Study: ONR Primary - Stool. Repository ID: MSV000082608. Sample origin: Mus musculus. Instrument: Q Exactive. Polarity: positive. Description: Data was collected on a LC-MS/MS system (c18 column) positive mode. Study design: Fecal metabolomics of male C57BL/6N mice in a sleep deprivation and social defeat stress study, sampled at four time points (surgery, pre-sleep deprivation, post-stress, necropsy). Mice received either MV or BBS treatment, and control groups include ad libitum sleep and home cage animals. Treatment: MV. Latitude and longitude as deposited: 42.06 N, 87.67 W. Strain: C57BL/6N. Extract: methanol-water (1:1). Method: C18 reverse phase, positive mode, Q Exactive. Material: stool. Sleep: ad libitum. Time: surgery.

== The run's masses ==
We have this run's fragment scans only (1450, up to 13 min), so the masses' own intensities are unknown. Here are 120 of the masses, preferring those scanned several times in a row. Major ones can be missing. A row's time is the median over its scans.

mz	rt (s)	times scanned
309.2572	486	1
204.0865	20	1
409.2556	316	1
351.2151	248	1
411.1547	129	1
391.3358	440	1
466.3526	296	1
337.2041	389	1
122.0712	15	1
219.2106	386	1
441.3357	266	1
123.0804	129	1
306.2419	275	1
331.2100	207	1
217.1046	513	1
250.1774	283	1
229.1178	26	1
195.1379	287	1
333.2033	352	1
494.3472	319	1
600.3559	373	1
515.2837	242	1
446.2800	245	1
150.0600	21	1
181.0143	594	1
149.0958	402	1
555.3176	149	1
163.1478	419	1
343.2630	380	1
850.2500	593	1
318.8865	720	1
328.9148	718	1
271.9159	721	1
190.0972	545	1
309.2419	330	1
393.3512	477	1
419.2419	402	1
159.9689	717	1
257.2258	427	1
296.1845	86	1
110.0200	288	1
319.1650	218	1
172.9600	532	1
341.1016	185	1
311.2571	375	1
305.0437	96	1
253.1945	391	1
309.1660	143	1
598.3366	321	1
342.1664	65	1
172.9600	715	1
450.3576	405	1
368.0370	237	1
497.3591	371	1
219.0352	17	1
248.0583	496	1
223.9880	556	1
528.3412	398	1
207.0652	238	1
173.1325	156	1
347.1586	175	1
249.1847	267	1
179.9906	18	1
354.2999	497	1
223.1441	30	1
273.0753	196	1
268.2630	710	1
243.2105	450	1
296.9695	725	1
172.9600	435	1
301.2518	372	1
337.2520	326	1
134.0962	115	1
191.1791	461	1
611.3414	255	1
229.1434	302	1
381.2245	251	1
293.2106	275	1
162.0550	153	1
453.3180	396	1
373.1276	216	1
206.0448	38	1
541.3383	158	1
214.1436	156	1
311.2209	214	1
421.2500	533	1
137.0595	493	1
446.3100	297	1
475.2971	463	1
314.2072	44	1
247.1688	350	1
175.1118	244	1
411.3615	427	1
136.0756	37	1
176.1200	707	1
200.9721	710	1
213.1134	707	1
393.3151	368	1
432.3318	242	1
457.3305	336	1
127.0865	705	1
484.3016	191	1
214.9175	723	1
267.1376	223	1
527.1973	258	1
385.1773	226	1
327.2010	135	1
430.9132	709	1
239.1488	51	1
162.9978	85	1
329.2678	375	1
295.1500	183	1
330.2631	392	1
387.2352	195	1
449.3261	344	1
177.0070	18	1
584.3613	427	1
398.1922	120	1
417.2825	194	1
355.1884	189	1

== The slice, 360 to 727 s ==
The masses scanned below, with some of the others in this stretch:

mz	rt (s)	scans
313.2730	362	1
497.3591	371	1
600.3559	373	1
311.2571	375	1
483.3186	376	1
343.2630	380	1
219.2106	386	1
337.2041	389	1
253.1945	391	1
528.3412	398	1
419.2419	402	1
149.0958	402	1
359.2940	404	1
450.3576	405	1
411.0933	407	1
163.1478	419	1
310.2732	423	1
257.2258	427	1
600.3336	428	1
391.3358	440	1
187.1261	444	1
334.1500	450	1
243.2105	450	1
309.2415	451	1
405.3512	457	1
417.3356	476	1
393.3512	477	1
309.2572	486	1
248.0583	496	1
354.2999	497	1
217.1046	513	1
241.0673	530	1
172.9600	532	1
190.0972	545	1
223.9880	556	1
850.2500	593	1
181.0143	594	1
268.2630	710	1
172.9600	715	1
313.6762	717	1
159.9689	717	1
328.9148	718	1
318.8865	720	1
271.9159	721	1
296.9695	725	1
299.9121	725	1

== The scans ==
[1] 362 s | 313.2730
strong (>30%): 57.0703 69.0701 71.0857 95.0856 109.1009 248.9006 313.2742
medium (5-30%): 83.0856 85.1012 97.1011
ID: Tentatively the lipid MG 16:0 (C19H38O4, [M+H-H2O]+).
Peak formulas, by exact mass:
  313.2742 C19H37O3+ (precursor)
  109.1009 C8H13+
  97.1011 C7H13+
  95.0856 C7H11+
  85.1012 C6H13+
  83.0856 C6H11+
  71.0857 C5H11+
  69.0701 C5H9+
  57.0703 C4H9+

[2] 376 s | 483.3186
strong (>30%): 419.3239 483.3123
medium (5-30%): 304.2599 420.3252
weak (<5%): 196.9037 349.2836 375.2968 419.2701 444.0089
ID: Tentative formulas, best first: C22H48N2O7P+ 0.41.

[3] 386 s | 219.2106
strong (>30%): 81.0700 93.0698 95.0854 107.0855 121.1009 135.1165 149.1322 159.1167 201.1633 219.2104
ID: Composition C16H27+; not identified further.
Peak formulas, by exact mass:
  219.2104 C16H27+ (precursor)
  149.1322 C11H17+ (C5H10 lost)
  135.1165 C10H15+ (C6H12 lost)
  121.1009 C9H13+ (C7H14 lost)
  107.0855 C8H11+ (C8H16 lost)
  95.0854 C7H11+ (C9H16 lost)
  93.0698 C7H9+ (C9H18 lost)
  81.0700 C6H9+ (C10H18 lost)

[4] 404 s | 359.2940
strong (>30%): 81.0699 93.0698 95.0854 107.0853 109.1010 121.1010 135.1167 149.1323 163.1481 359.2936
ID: [M+H-H2O]+, C24H40O3, C1CC(C(C)CCC(=O)O)C2(C)CCC3C(CCC4CC(O)CCC43C)C12, Lithocholic acid [level 2]. Belongs to Steroids and steroid derivatives.
Peak formulas, by exact mass:
  359.2936 C24H39O2+ (precursor)
  163.1481 C12H19+ (C12H20O2 lost)
  149.1323 C11H17+
  135.1167 C10H15+
  121.1010 C9H13+
  109.1010 C8H13+
  107.0853 C8H11+
  95.0854 C7H11+
  93.0698 C7H9+
  81.0699 C6H9+

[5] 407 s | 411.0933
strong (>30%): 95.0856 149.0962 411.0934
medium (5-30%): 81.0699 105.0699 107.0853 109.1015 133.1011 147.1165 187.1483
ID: Small ions: 149.0962 C10H13O+, 147.1165 C11H15+, 133.1011 C10H13+, 109.1015 C8H13+, 107.0853 C8H11+, 105.0699 C8H9+, 95.0856 C7H11+, 81.0699 C6H9+. Tentative formulas, best first: C18H19O11+ 0.31.

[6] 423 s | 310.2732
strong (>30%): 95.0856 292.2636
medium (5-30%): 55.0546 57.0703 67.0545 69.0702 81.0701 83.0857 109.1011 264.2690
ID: Composition C19H36NO2+; not identified further. A better scan would help confirm this.
Peak formulas, by exact mass:
  292.2636 C19H34NO+ (H2O lost)
  264.2690 C18H34N+ (CH2O2 lost)
  109.1011 C8H13+
  95.0856 C7H11+
  83.0857 C6H11+
  81.0701 C6H9+
  69.0702 C5H9+
  67.0545 C5H7+
  57.0703 C4H9+
  55.0546 C4H7+

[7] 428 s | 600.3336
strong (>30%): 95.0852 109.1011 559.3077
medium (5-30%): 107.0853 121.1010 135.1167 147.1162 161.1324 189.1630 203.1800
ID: Small ions: 161.1324 C12H17+, 147.1162 C11H15+, 135.1167 C10H15+, 121.1010 C9H13+, 109.1011 C8H13+, 107.0853 C8H11+, 95.0852 C7H11+.

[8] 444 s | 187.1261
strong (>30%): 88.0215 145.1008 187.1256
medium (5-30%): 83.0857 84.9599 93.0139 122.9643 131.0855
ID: Tentatively 3-cyclohexyl-1,1-dimethylthiourea, CN(C)C(=S)NC1CCCCC1 (C9H18N2S, [M+H]+). A better scan would help confirm this.
Chance of each structure for C9H18N2S [M+H]+:
  3-cyclohexyl-1,1-dimethylthiourea, CN(C)C(=S)NC1CCCCC1 (0.50)
  none of these (0.50)
Peak formulas, by exact mass:
  187.1256 C9H19N2S+ (precursor)
  88.0215 C3H6NS+ (C6H13N lost)
  83.0857 C6H11+ (C3H8N2S lost)

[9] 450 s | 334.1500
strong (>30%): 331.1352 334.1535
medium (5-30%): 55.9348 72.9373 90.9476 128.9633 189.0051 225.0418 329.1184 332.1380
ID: Not annotated.

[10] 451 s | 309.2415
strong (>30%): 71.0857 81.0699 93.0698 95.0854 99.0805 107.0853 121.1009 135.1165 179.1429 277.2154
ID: Tentatively the lipid FA 18:3;O methyl ester (C19H32O3, [M+H]+).
Peak formulas, by exact mass:
  277.2154 C18H29O2+ (CH4O lost)
  179.1429 C12H19O+ (C7H14O2 lost)
  135.1165 C10H15+ (C9H18O3 lost)
  121.1009 C9H13+ (C10H20O3 lost)
  107.0853 C8H11+
  99.0805 C6H11O+
  95.0854 C7H11+
  93.0698 C7H9+
  81.0699 C6H9+
  71.0857 C5H11+

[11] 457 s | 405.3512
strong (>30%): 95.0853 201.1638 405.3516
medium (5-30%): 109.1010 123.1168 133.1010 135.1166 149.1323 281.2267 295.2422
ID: Ion formula probably C30H45+.
Peak formulas, by exact mass:
  405.3516 C30H45+ (precursor)
  295.2422 C22H31+ (C8H14 lost)
  281.2267 C21H29+ (C9H16 lost)
  201.1638 C15H21+
  149.1323 C11H17+
  135.1166 C10H15+
  133.1010 C10H13+
  123.1168 C9H15+
  109.1010 C8H13+
  95.0853 C7H11+

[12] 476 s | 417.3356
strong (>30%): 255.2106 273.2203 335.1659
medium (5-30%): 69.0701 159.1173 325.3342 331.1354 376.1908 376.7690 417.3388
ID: Tentatively Tigogenin, CC1CCC2(OC1)OC1CC3C4CCC5CC(O)CCC5(C)C4CCC3(C)C1C2C (C27H44O3, [M+H]+). Class: Prenol lipids. A better scan would help confirm this.
Chance of each structure for C27H44O3 [M+H]+:
  Tigogenin, CC1CCC2(OC1)OC1CC3C4CCC5CC(O)CCC5(C)C4CCC3(C)C1C2C (0.54)
  CC1CCC2(OC1)OC1CC3C4CCC5CCC(O)CC5(C)C4CCC3(C)C1C2C (0.09)
  none of these (0.37)
Peak formulas, by exact mass:
  417.3388 C27H45O3+ (precursor)
  273.2203 C19H29O+ (C8H16O2 lost)
  255.2106 C19H27+ (C8H18O3 lost)
  159.1173 C12H15+
  69.0701 C5H9+

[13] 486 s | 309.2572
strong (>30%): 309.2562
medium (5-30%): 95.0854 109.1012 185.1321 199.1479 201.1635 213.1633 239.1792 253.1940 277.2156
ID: Ion formula probably C23H33+.
Peak formulas, by exact mass:
  309.2562 C23H33+ (precursor)
  253.1940 C19H25+ (C4H8 lost)
  239.1792 C18H23+ (C5H10 lost)
  213.1633 C16H21+ (C7H12 lost)
  201.1635 C15H21+ (C8H12 lost)
  199.1479 C15H19+ (C8H14 lost)
  185.1321 C14H17+ (C9H16 lost)
  109.1012 C8H13+
  95.0854 C7H11+

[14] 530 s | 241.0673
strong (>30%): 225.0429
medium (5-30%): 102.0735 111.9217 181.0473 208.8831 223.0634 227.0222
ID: Likely siloxane background ion.

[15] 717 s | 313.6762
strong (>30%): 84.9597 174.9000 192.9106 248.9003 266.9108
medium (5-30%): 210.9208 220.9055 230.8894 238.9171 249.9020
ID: Likely inorganic or metal-containing ion.

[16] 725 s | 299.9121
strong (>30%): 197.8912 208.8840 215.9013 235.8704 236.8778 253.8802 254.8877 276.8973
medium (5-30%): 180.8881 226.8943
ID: Likely inorganic or metal-containing ion.

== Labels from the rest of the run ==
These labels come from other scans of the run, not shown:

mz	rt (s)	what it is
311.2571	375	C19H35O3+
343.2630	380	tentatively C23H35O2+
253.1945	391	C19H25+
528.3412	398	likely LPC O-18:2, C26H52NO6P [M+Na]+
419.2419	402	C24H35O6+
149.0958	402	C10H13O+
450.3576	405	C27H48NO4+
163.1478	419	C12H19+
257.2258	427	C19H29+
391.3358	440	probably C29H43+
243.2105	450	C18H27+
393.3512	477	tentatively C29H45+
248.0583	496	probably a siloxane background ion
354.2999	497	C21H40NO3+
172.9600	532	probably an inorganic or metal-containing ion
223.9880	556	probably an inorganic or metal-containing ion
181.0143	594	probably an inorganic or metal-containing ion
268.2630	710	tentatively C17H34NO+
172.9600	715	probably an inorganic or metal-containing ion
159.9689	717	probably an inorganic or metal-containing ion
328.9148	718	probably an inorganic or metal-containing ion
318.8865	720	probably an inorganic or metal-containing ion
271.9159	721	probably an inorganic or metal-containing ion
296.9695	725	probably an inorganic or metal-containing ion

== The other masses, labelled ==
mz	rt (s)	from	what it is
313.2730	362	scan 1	tentatively MG 16:0, C19H38O4 [M+H-H2O]+
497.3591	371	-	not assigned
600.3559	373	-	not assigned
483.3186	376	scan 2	not assigned
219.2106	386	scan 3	C16H27+
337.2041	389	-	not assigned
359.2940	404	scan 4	putatively Lithocholic acid, C24H40O3 [M+H-H2O]+
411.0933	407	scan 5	not assigned
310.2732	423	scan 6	probably C19H36NO2+
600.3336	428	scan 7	not assigned
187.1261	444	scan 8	tentatively 3-cyclohexyl-1,1-dimethylthiourea, C9H18N2S [M+H]+
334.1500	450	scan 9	not assigned
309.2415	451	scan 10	tentatively FA 18:3;O methyl ester, C19H32O3 [M+H]+
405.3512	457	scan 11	tentatively C30H45+
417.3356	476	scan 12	tentatively Tigogenin, C27H44O3 [M+H]+
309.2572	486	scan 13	tentatively C23H33+
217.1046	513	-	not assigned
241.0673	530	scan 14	probably a siloxane background ion
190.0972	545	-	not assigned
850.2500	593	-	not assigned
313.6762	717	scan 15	probably an inorganic or metal-containing ion
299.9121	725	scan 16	probably an inorganic or metal-containing ion